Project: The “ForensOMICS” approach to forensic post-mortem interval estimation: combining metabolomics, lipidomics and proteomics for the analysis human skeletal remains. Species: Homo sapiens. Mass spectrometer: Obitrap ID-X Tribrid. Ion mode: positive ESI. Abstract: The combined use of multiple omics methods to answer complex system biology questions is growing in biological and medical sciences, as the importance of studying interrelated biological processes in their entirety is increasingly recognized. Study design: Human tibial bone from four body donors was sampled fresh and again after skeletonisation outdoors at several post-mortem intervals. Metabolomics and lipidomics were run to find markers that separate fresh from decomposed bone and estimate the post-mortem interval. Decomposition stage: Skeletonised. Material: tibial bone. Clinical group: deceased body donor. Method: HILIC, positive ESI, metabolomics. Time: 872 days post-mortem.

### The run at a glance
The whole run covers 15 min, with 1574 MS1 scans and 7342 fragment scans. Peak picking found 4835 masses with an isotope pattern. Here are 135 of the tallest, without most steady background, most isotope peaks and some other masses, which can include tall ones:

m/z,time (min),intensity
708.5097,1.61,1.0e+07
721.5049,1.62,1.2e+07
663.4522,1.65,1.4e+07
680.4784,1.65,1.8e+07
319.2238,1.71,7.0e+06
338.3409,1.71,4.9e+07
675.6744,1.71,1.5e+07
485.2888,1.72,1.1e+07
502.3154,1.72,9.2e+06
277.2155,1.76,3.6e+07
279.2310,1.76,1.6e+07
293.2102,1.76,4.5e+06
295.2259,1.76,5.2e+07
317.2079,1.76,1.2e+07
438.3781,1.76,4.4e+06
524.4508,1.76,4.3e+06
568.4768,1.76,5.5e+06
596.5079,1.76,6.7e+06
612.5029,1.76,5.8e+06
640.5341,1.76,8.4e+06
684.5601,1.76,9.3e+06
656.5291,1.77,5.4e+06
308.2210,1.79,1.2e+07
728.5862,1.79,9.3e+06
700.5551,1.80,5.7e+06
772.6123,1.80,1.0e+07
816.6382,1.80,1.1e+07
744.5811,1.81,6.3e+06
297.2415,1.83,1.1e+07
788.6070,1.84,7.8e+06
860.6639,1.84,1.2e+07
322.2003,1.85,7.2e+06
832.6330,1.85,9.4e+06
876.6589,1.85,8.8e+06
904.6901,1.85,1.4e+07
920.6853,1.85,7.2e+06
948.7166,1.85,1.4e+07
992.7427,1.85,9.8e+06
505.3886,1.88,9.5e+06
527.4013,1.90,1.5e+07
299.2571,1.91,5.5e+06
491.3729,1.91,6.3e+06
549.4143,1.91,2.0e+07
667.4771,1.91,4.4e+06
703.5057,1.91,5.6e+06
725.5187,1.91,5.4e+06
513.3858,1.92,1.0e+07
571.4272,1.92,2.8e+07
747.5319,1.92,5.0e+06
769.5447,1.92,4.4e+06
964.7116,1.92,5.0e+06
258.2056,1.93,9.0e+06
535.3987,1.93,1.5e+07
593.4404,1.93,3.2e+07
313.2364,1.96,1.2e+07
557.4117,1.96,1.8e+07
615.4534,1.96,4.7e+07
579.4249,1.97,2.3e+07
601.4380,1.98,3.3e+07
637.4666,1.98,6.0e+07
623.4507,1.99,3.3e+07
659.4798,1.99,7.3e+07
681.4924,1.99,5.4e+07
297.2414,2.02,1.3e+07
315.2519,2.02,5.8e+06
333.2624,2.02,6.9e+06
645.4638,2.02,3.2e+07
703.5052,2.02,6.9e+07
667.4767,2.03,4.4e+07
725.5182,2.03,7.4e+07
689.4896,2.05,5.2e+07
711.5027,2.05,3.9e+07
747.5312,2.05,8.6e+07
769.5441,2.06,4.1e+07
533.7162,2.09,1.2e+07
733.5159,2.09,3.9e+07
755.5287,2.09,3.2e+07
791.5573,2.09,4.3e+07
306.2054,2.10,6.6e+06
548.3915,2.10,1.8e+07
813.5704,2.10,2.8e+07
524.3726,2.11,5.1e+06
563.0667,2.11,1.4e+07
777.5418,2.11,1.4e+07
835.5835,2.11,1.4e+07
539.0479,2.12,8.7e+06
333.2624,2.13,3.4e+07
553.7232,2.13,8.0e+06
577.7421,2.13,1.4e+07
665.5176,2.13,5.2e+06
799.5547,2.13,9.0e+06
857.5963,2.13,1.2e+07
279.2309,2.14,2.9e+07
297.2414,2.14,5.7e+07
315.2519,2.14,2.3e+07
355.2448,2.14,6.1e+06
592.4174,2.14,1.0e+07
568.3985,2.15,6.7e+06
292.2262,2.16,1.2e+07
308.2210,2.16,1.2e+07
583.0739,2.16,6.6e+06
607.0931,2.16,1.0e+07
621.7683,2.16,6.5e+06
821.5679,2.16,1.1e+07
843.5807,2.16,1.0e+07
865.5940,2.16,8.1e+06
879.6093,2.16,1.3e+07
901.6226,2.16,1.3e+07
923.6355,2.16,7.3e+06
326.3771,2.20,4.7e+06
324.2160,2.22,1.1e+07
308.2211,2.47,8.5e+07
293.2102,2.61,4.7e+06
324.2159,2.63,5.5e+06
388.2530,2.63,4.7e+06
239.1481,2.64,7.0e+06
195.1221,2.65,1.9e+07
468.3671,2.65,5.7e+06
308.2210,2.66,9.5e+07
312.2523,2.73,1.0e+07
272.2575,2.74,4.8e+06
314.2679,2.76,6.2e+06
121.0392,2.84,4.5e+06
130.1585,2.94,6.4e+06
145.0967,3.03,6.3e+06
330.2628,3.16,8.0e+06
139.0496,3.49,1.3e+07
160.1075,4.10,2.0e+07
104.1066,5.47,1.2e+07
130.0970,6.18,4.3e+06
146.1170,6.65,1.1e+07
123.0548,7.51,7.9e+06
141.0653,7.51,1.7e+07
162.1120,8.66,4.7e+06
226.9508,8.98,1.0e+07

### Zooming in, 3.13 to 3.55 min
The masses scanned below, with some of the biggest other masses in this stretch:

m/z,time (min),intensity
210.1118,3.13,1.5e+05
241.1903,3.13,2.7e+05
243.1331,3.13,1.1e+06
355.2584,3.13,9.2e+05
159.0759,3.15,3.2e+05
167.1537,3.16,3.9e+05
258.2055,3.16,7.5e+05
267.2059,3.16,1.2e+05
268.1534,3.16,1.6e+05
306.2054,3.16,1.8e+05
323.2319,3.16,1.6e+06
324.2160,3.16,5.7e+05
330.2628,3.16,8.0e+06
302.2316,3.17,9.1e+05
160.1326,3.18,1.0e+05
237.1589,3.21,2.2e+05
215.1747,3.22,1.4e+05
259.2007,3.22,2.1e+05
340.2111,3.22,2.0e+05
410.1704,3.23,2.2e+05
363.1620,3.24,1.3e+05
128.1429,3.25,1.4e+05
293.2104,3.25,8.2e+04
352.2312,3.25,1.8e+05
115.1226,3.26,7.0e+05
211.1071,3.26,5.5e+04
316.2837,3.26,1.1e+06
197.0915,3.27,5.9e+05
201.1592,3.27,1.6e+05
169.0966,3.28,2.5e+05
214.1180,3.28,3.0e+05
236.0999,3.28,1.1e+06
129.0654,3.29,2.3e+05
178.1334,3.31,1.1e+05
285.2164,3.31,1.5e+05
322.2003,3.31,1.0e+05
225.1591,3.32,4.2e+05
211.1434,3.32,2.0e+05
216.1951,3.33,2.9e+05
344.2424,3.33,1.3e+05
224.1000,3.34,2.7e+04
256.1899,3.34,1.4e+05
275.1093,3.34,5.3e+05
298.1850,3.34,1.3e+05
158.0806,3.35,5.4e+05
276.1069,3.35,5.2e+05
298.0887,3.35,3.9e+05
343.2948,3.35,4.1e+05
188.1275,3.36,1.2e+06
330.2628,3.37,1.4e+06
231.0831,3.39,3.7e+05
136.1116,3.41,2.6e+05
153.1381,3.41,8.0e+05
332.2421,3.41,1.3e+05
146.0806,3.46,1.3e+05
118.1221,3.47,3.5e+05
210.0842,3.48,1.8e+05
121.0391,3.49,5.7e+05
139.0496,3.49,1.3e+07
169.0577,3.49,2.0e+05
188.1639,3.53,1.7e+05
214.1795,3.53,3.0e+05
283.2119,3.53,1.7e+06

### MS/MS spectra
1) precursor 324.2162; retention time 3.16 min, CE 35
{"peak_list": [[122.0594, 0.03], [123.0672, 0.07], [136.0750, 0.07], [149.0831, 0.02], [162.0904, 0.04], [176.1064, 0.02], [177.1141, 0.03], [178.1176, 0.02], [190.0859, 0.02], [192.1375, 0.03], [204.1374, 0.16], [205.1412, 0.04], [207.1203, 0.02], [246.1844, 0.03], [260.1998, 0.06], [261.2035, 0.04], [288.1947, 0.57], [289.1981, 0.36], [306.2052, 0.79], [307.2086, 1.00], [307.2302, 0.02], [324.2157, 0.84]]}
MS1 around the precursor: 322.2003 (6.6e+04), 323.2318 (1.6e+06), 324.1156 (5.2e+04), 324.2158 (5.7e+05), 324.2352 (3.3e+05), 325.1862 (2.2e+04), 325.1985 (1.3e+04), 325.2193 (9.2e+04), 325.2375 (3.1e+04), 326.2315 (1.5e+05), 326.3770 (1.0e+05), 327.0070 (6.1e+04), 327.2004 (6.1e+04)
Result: Ion C18H30NO4+, likely [M+H]+ of C18H29NO4; structure open.
Assigned peaks: m/z 324.2157 C18H30NO4+ precursor; m/z 306.2052 C18H28NO3+ (H2O lost); m/z 288.1947 C18H26NO2+ (2 H2O lost); m/z 260.1998 C17H26NO+ (CH2O2 + H2O lost); m/z 204.1374 C13H18NO+; m/z 162.0904 C10H12NO+; m/z 136.0750 C8H10NO+
Ranked candidates for C18H29NO4 [M+H]+: 0.15 Cc1nc(CCCCCCC(O)CCCCC(=O)O)ccc1O (in silico); 0.85 something else

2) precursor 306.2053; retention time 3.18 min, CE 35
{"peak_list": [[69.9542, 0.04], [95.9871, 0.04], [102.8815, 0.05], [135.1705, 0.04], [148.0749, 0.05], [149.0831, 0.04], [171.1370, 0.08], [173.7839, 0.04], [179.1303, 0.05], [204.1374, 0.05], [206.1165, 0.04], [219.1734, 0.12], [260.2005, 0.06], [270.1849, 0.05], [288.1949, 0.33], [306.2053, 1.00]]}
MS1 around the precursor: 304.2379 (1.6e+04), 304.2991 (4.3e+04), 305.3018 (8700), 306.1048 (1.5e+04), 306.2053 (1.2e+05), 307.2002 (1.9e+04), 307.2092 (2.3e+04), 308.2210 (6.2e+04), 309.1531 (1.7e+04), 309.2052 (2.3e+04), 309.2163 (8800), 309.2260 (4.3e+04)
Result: Ion C18H28NO3+, likely [M+H]+ of C18H27NO3; structure open.
Assigned peaks: m/z 306.2053 C18H28NO3+ precursor; m/z 288.1949 C18H26NO2+ (H2O lost); m/z 260.2005 C17H26NO+ (CH2O2 lost); m/z 219.1734 C15H23O+ (C3H5NO2 lost); m/z 206.1165 C12H16NO2+; m/z 204.1374 C13H18NO+; m/z 179.1303 C11H17NO+•; m/z 171.1370 C10H19O2+; m/z 149.0831 C9H11NO+•; m/z 148.0749 C9H10NO+

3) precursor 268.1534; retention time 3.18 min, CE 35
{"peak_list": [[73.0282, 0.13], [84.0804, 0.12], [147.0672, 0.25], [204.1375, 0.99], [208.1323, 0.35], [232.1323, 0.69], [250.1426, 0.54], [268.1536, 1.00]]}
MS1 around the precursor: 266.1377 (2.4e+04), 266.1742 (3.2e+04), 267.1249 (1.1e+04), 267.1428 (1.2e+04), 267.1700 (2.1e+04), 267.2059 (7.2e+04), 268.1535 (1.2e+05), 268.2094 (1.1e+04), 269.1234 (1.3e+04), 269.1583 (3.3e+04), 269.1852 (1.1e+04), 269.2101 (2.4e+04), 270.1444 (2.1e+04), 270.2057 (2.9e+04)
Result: Ion C14H22NO4+, likely [M+H]+ of C14H21NO4; structure open.
Assigned peaks: m/z 268.1536 C14H22NO4+ precursor; m/z 250.1426 C14H20NO3+ (H2O lost); m/z 232.1323 C14H18NO2+ (2 H2O lost); m/z 208.1323 C12H18NO2+ (C2H4O2 lost); m/z 204.1375 C13H18NO+ (CH2O2 + H2O lost); m/z 147.0672 C9H9NO+•; m/z 84.0804 C5H10N+; m/z 73.0282 C3H5O2+

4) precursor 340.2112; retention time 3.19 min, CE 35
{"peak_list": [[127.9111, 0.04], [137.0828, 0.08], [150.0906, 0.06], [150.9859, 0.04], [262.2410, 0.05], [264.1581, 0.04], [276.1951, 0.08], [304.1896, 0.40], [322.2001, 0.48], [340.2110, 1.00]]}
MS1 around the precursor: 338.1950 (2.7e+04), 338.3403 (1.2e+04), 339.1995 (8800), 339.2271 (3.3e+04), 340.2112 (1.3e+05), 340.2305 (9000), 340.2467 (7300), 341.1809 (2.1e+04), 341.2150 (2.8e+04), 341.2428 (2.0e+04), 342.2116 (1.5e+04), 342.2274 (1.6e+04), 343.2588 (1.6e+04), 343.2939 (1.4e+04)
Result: Ion C18H30NO5+, likely [M+H]+ of C18H29NO5; structure open.
Assigned peaks: m/z 340.2110 C18H30NO5+ precursor; m/z 322.2001 C18H28NO4+ (H2O lost); m/z 304.1896 C18H26NO3+ (2 H2O lost); m/z 276.1951 C17H26NO2+ (CH2O2 + H2O lost); m/z 264.1581 C15H22NO3+ (C3H8O2 lost); m/z 150.0906 C9H12NO+; m/z 137.0828 C8H11NO+•

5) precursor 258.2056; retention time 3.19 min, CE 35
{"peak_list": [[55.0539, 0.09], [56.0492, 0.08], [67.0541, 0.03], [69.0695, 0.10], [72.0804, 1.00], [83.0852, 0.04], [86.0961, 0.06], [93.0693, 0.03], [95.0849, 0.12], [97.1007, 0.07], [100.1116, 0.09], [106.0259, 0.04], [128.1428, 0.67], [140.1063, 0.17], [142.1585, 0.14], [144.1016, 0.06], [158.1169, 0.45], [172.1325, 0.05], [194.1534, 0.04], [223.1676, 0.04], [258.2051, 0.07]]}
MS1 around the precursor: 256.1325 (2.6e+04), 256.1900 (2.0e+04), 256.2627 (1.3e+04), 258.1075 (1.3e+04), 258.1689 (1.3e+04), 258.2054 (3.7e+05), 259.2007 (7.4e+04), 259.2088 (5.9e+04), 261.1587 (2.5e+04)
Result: Ion formula probably C14H28NO3+.
Assigned peaks: m/z 258.2051 C14H28NO3+ precursor; m/z 194.1534 C12H20NO+; m/z 172.1325 C9H18NO2+ (C5H10O lost); m/z 158.1169 C8H16NO2+; m/z 144.1016 C7H14NO2+; m/z 142.1585 C9H20N+; m/z 140.1063 C8H14NO+; m/z 128.1428 C8H18N+; m/z 100.1116 C6H14N+; m/z 97.1007 C7H13+; m/z 95.0849 C7H11+; m/z 86.0961 C5H12N+; m/z 72.0804 C4H10N+; m/z 69.0695 C5H9+; m/z 56.0492 C3H6N+; m/z 55.0539 C4H7+

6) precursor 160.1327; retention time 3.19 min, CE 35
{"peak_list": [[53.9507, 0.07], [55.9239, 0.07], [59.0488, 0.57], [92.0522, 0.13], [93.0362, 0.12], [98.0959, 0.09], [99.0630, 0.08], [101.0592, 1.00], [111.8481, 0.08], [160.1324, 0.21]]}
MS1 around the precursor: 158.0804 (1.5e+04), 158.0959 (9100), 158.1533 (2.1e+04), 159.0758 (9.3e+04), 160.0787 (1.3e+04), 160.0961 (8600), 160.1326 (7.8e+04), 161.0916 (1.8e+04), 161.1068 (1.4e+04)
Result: Tentatively Carpronium, COC(=O)CCC[N+](C)(C)C (C8H18NO2, [M]+).
Assigned peaks: m/z 160.1324 C8H18NO2+ precursor; m/z 101.0592 C5H9O2+ (C3H9N lost); m/z 98.0959 C6H12N+ (C2H6O2 lost); m/z 59.0488 C3H7O+
Ranked candidates for C8H18NO2 [M]+: 0.53 Carpronium, COC(=O)CCC[N+](C)(C)C; 0.04 methacholine, CC(=O)OC(C)C[N+](C)(C)C; 0.43 something else

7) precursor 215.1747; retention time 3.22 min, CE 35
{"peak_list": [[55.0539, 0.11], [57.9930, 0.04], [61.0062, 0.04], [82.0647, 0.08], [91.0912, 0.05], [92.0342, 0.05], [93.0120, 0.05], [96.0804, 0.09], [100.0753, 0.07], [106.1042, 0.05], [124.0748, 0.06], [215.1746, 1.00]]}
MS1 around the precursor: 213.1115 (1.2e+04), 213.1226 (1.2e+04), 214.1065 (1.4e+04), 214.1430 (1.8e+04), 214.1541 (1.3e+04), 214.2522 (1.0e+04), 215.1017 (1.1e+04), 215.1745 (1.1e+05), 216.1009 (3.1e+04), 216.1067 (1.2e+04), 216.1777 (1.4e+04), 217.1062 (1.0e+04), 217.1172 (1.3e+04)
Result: Ion formula probably C11H23N2O2+.
Assigned peaks: m/z 215.1746 C11H23N2O2+ precursor; m/z 100.0753 C5H10NO+; m/z 96.0804 C6H10N+; m/z 82.0647 C5H8N+; m/z 57.9930 CNO2+; m/z 55.0539 C4H7+

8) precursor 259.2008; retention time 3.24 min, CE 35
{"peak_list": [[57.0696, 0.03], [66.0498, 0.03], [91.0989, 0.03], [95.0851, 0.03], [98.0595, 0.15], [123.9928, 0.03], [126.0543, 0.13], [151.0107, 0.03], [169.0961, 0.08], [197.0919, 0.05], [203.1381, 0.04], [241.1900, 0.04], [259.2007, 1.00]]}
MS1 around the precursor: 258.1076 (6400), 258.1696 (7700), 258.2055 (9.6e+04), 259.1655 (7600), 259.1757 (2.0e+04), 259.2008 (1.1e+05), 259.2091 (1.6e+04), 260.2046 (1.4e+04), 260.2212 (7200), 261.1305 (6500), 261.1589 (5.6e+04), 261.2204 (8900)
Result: Ion formula probably C13H27N2O3+.
Assigned peaks: m/z 259.2007 C13H27N2O3+ precursor; m/z 241.1900 C13H25N2O2+ (H2O lost); m/z 203.1381 C9H19N2O3+ (C4H8 lost); m/z 126.0543 C6H8NO2+; m/z 98.0595 C5H8NO+; m/z 95.0851 C7H11+; m/z 57.0696 C4H9+

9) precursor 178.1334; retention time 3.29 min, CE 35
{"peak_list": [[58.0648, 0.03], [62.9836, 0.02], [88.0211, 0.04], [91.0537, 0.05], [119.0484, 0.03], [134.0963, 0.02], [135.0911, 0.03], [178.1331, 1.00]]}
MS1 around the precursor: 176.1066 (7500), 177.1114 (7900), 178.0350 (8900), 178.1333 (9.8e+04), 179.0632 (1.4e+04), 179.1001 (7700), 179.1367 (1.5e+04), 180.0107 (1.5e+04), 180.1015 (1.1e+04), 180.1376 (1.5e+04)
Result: Ion C10H16N3+, likely [M+H]+ of C10H15N3; structure open.
Assigned peaks: m/z 178.1331 C10H16N3+ precursor; m/z 135.0911 C8H11N2+ (C2H5N lost); m/z 134.0963 C9H12N+ (CH4N2 lost); m/z 91.0537 C7H7+ (C3H9N3 lost); m/z 58.0648 C3H8N+
Ranked candidates for C10H15N3 [M+H]+: 0.11 Bethanidine, CN=C(NC)NCc1ccccc1; 0.03 1-methyl-5-(2-methylpyrazol-3-yl)-3,6-dihydro-2H-pyridine, CN1CCC=C(c2ccnn2C)C1; 0.86 something else

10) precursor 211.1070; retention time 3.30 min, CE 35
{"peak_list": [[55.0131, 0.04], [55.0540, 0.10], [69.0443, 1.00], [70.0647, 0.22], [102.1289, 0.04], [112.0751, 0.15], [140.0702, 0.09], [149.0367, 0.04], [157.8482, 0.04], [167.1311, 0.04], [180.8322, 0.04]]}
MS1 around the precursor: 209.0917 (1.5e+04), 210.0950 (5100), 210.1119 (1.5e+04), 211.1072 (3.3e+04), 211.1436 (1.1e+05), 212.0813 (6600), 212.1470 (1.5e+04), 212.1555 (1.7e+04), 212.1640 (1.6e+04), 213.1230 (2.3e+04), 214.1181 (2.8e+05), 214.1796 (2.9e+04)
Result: Ion formula probably C10H15N2O3+. The spectrum may be mixed.
Assigned peaks: m/z 140.0702 C7H10NO2+ (C3H5NO lost); m/z 112.0751 C6H10NO+ (C4H5NO2 lost); m/z 70.0647 C4H8N+; m/z 69.0443 C3H5N2+; m/z 55.0540 C4H7+

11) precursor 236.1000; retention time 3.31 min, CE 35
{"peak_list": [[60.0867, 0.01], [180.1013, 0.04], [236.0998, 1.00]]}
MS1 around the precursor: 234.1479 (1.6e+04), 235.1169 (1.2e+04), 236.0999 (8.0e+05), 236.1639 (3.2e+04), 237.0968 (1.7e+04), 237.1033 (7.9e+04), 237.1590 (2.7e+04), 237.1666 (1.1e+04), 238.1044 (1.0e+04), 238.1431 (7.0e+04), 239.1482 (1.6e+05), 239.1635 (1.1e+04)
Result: Ion formula probably C9H15N3NaO3+. This scan alone may not settle the call.

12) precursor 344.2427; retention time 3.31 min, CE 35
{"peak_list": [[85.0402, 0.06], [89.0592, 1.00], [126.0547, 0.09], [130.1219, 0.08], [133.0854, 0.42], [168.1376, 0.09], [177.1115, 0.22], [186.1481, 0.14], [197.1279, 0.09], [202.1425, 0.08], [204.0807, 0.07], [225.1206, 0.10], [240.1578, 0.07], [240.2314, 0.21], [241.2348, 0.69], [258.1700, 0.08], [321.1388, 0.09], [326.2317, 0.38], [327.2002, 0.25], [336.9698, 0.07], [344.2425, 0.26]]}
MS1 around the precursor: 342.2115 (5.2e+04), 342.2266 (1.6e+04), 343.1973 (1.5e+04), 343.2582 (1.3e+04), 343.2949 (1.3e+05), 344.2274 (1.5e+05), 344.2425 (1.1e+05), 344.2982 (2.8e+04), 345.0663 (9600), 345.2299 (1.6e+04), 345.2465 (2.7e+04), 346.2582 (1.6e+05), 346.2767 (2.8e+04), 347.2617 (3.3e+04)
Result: Composition C18H34NO5+; not identified further. This scan alone may not settle the call. The spectrum may be mixed.
Assigned peaks: m/z 344.2425 C18H34NO5+ precursor; m/z 326.2317 C18H32NO4+ (H2O lost); m/z 240.2314 C15H30NO+; m/z 240.1578 C13H22NO3+; m/z 202.1425 C10H20NO3+; m/z 186.1481 C10H20NO2+; m/z 168.1376 C10H18NO+; m/z 130.1219 C7H16NO+; m/z 126.0547 C6H8NO2+

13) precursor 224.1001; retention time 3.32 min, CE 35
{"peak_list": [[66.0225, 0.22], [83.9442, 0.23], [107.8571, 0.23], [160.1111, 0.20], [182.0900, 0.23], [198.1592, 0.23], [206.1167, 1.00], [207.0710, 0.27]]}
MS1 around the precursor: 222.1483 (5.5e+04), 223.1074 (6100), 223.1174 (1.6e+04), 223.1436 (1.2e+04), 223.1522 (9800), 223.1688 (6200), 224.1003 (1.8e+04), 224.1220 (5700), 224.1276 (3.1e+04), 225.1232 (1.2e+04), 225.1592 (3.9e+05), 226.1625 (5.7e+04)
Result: No formula scored well. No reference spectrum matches. The spectrum may be mixed.

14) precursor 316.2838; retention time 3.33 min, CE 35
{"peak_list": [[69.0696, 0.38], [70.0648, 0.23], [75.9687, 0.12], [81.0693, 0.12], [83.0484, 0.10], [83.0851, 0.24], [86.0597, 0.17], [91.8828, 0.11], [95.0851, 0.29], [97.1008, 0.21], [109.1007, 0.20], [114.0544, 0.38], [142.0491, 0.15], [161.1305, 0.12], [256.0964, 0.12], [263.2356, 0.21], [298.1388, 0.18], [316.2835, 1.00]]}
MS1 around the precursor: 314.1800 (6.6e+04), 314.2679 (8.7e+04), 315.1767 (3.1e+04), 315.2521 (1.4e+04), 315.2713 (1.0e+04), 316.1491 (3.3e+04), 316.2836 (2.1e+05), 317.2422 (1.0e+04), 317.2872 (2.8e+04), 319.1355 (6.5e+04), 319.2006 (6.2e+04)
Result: Composition C18H38NO3+; not identified further.
Assigned peaks: m/z 316.2835 C18H38NO3+ precursor; m/z 263.2356 C18H31O+ (2 H2O + NH3 lost); m/z 114.0544 C5H8NO2+; m/z 109.1007 C8H13+; m/z 97.1008 C7H13+; m/z 95.0851 C7H11+; m/z 86.0597 C4H8NO+; m/z 83.0851 C6H11+; m/z 83.0484 C5H7O+; m/z 81.0693 C6H9+; m/z 70.0648 C4H8N+; m/z 69.0696 C5H9+

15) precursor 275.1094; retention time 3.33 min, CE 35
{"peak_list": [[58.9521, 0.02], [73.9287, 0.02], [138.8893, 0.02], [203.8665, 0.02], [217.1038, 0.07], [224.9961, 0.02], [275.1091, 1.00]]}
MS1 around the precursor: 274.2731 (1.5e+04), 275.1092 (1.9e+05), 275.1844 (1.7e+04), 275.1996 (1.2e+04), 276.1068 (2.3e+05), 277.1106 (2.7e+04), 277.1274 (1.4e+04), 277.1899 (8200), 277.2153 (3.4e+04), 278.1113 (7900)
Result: Ion formula probably C10H20NaO7+. This scan alone may not settle the call.

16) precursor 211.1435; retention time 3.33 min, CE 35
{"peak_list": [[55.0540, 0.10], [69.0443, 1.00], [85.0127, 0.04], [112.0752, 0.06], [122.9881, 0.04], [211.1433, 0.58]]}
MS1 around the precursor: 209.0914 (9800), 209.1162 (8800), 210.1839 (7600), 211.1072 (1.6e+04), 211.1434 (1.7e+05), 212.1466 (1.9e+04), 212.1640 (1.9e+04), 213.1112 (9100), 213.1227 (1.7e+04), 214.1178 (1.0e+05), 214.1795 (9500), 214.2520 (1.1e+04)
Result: [M+H]+ of C11H18N2O2, probably 8-imidazol-1-yloctanoic acid, O=C(O)CCCCCCCn1ccnc1.
Assigned peaks: m/z 211.1433 C11H19N2O2+ precursor; m/z 112.0752 C6H10NO+ (C5H9NO lost); m/z 69.0443 C3H5N2+; m/z 55.0540 C4H7+
Ranked candidates for C11H18N2O2 [M+H]+: 0.76 8-imidazol-1-yloctanoic acid, O=C(O)CCCCCCCn1ccnc1; 0.24 something else

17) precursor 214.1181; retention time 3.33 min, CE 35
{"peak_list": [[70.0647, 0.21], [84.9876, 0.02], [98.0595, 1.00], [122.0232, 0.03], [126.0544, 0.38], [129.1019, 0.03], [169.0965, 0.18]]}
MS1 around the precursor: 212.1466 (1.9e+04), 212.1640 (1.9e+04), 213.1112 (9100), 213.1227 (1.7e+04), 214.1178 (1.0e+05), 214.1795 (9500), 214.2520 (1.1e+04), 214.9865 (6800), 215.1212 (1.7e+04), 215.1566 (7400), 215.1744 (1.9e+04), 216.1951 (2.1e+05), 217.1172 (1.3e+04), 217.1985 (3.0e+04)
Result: Ion C9H16N3O3+, likely [M+H]+ of C9H15N3O3; structure open. Likely class: Carboxylic acids and derivatives.
Assigned peaks: m/z 169.0965 C8H13N2O2+ (CH3NO lost); m/z 126.0544 C6H8NO2+ (C3H8N2O lost); m/z 98.0595 C5H8NO+; m/z 70.0647 C4H8N+
Ranked candidates for C9H15N3O3 [M+H]+: 0.13 CC(NC(=O)C1CCCN1C=O)C(N)=O (in silico); 0.08 2-[[2-(2-oxopyrrolidin-1-yl)acetyl]amino]propanamide, CC(NC(=O)CN1CCCC1=O)C(N)=O; 0.79 something else

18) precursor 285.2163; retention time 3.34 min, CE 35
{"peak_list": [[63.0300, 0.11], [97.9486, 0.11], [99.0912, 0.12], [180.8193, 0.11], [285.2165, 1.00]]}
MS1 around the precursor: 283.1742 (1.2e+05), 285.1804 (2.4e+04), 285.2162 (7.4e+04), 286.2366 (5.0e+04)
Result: Ion formula probably C15H29N2O3+. This scan alone may not settle the call.

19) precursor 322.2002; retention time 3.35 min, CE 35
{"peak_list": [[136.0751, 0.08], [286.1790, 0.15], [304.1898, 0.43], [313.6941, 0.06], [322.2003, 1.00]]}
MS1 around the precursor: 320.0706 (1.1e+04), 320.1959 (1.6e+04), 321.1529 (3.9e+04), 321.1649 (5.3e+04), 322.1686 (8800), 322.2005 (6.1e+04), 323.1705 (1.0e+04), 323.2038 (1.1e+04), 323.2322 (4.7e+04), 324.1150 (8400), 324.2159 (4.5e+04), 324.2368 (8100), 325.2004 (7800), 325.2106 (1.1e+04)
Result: Composition C18H28NO4+; not identified further.
Assigned peaks: m/z 322.2003 C18H28NO4+ precursor; m/z 304.1898 C18H26NO3+ (H2O lost); m/z 286.1790 C18H24NO2+ (2 H2O lost); m/z 136.0751 C8H10NO+
Ranked candidates for C18H27NO4 [M+H]+: 0.37 CC12CCC3C(CCC(=O)C3(C)CCC(=O)O)C1CCC(=O)N2; 0.63 something else

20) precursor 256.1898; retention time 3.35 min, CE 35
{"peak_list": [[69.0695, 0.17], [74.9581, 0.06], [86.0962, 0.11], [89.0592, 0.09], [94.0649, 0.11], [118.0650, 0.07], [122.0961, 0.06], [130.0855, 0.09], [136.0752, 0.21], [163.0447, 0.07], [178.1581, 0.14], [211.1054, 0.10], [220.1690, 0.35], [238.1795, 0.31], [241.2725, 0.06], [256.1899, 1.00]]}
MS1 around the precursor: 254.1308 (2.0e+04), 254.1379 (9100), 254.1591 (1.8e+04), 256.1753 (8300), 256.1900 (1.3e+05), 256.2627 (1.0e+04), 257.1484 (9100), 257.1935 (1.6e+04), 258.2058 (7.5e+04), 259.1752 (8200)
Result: Ion formula probably C14H26NO3+.
Assigned peaks: m/z 256.1899 C14H26NO3+ precursor; m/z 238.1795 C14H24NO2+ (H2O lost); m/z 220.1690 C14H22NO+ (2 H2O lost); m/z 178.1581 C12H20N+ (C2H6O3 lost); m/z 136.0752 C8H10NO+; m/z 130.0855 C6H12NO2+; m/z 122.0961 C8H12N+; m/z 118.0650 C8H8N+; m/z 94.0649 C6H8N+; m/z 86.0962 C5H12N+; m/z 69.0695 C5H9+

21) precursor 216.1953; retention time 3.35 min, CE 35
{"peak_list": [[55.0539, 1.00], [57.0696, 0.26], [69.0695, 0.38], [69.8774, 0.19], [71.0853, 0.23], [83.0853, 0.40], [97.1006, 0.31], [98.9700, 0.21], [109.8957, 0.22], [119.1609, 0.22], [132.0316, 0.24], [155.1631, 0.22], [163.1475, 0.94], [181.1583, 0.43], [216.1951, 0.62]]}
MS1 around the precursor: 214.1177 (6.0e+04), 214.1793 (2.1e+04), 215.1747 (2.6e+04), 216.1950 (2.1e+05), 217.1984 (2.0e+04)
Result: Composition C12H26NO2+; not identified further.
Assigned peaks: m/z 216.1951 C12H26NO2+ precursor; m/z 181.1583 C12H21O+ (H2O + NH3 lost); m/z 163.1475 C12H19+ (2 H2O + NH3 lost); m/z 97.1006 C7H13+; m/z 83.0853 C6H11+; m/z 71.0853 C5H11+; m/z 69.0695 C5H9+; m/z 57.0696 C4H9+; m/z 55.0539 C4H7+

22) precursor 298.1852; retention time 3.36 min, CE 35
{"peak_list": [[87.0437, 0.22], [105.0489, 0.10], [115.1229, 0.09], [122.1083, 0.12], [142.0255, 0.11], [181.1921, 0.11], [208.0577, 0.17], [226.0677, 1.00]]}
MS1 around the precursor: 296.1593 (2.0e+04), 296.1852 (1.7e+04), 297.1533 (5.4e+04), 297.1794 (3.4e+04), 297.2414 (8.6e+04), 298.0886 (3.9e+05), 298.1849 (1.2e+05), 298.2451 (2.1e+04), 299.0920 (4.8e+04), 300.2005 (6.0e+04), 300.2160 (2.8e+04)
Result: Composition C12H28NO7+; not identified further. This scan alone may not settle the call. The spectrum may be mixed.

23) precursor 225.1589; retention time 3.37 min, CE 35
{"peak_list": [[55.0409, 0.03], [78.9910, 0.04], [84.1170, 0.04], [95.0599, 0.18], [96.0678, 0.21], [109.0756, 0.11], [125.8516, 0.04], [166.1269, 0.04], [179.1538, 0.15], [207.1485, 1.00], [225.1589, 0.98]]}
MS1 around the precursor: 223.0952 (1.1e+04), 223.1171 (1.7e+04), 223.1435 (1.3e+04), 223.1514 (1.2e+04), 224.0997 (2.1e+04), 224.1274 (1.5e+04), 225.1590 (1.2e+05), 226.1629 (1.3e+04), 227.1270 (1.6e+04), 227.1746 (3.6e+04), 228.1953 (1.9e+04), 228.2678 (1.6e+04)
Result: Ion C12H21N2O2+, likely [M+H]+ of C12H20N2O2; structure open.
Assigned peaks: m/z 225.1589 C12H21N2O2+ precursor; m/z 207.1485 C12H19N2O+ (H2O lost); m/z 179.1538 C11H19N2+ (CH2O2 lost); m/z 109.0756 C6H9N2+; m/z 95.0599 C5H7N2+
Ranked candidates for C12H20N2O2 [M+H]+: 0.50 8-(1-methylimidazol-2-yl)octanoic acid, Cn1ccnc1CCCCCCCC(=O)O; 0.50 something else

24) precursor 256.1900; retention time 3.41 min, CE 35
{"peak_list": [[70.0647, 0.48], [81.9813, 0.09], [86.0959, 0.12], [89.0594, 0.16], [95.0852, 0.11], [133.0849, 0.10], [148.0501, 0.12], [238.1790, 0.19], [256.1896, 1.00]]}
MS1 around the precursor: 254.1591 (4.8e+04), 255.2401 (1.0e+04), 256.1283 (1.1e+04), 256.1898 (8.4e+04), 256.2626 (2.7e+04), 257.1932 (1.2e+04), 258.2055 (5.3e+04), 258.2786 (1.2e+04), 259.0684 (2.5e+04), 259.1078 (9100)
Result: Composition C14H26NO3+; not identified further.
Assigned peaks: m/z 256.1896 C14H26NO3+ precursor; m/z 238.1790 C14H24NO2+ (H2O lost); m/z 95.0852 C7H11+; m/z 86.0959 C5H12N+; m/z 70.0647 C4H8N+
Ranked candidates for C14H25NO3 [M+H]+: 0.10 CCCCCC(O)C=CCN1CCCC1C(=O)O; 0.09 1-nonanoylpyrrolidine-2-carboxylic acid, CCCCCCCCC(=O)N1CCCC1C(=O)O (in silico); 0.06 CCCCCC=CC=CCNC(C(=O)O)C(C)O; 0.75 something else

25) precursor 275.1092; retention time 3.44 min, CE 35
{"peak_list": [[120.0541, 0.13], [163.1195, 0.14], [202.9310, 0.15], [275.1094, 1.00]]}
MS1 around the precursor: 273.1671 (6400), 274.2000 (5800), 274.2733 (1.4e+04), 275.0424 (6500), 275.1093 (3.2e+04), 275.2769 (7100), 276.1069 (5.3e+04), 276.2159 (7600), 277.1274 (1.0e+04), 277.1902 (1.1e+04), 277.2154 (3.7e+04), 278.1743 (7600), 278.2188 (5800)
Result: Ion formula probably C10H20NaO7+. This scan alone may not settle the call.

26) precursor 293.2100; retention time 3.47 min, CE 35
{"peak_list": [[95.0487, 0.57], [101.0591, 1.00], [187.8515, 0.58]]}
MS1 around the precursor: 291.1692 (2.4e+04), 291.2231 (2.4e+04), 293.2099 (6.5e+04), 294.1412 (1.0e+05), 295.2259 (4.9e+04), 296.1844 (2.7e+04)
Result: Ion formula probably C18H29O3+.
Assigned peaks: m/z 101.0591 C5H9O2+; m/z 95.0487 C6H7O+
Ranked candidates for C18H28O3 [M+H]+: 0.07 methyl 11-phenoxyundecanoate, COC(=O)CCCCCCCCCCOc1ccccc1; 0.04 2-(3-tert-butyl-4-propoxyphenyl)-2-ethyl-1,3-dioxolane, CCCOc1ccc(C2(CC)OCCO2)cc1C(C)(C)C; 0.89 something else

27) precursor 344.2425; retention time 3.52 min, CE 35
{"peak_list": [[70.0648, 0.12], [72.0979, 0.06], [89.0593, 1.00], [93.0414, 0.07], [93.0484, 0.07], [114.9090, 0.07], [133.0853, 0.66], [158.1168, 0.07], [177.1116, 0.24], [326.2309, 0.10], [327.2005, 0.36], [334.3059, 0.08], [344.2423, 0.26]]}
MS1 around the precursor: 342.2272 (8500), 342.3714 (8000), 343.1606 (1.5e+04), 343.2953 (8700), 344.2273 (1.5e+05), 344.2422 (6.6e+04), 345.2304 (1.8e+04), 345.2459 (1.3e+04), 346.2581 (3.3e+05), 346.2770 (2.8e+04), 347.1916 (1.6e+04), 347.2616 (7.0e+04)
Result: Ion formula probably C18H34NO5+. This scan alone may not settle the call. The spectrum may be mixed.
Assigned peaks: m/z 344.2423 C18H34NO5+ precursor; m/z 326.2309 C18H32NO4+ (H2O lost); m/z 158.1168 C8H16NO2+; m/z 70.0648 C4H8N+

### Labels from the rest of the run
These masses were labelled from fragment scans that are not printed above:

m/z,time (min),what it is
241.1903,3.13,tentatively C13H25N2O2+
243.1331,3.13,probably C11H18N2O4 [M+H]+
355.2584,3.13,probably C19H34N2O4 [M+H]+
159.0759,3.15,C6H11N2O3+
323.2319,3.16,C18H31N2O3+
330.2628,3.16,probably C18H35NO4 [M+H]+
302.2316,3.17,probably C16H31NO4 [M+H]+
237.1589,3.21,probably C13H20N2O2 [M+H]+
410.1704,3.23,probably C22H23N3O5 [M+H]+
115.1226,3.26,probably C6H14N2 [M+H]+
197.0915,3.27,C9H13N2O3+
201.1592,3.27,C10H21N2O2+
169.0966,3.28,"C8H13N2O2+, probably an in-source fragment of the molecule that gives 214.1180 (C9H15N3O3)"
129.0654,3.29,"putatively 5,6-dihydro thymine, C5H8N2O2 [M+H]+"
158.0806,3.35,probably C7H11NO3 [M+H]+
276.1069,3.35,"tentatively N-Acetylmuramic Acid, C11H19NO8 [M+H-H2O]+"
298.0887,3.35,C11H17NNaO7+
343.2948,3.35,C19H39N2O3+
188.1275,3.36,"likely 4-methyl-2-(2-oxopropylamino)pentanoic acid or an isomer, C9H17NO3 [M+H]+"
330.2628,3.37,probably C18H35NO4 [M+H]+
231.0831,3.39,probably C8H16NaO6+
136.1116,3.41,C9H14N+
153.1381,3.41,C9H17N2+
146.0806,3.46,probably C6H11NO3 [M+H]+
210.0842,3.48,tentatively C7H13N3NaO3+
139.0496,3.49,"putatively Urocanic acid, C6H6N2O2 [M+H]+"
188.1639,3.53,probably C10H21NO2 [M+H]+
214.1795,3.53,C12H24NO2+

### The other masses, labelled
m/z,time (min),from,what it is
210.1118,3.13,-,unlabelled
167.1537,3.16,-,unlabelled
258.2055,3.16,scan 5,tentatively C14H28NO3+
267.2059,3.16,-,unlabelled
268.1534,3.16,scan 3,probably C14H21NO4 [M+H]+
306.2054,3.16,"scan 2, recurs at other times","probably C18H27NO3 [M+H]+ (perhaps background, or a peak's tail)"
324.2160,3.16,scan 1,probably C18H29NO4 [M+H]+
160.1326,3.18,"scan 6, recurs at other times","tentatively Carpronium, C8H18NO2 [M]+ (perhaps background, or a peak's tail)"
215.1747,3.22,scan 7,tentatively C11H23N2O2+
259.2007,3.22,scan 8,tentatively C13H27N2O3+
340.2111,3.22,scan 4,probably C18H29NO5 [M+H]+
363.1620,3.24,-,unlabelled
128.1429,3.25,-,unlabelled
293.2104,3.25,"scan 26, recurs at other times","tentatively C18H29O3+ (perhaps background, or a peak's tail)"
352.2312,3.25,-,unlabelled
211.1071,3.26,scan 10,tentatively C10H15N2O3+ (the spectrum may be mixed)
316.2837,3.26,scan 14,C18H38NO3+
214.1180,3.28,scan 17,probably C9H15N3O3 [M+H]+
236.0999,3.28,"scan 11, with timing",probably [M+Na]+ of the molecule that gives 214.1180 (C9H15N3O3)
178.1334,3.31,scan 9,probably C10H15N3 [M+H]+
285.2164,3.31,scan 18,tentatively C15H29N2O3+
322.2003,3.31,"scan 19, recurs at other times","C18H28NO4+ (perhaps background, or a peak's tail)"
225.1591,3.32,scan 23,probably C12H20N2O2 [M+H]+
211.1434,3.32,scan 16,"likely 8-imidazol-1-yloctanoic acid, C11H18N2O2 [M+H]+"
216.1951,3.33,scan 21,C12H26NO2+
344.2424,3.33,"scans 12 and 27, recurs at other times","probably C18H34NO5+ (the spectrum may be mixed) (perhaps background, or a peak's tail)"
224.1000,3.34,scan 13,unlabelled
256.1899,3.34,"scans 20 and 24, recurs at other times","tentatively C14H26NO3+ (perhaps background, or a peak's tail)"
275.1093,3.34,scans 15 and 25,tentatively C10H20NaO7+
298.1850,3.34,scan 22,probably C12H28NO7+ (the spectrum may be mixed)
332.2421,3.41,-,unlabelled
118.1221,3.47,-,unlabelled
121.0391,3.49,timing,probably [M+H-H2O]+ of the molecule that gives 139.0496 (putatively Urocanic acid)
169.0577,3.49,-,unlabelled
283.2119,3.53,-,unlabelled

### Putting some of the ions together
- At 3.28 min, 3 masses probably come from one molecule, C9H15N3O3: 214.1180 [M+H]+, 236.0999 [M+Na]+ and 169.0966 fragment.
- At 3.49 min, 2 masses probably come from one molecule, putatively Urocanic acid (C6H6N2O2): 139.0496 [M+H]+ and 121.0391 [M+H-H2O]+.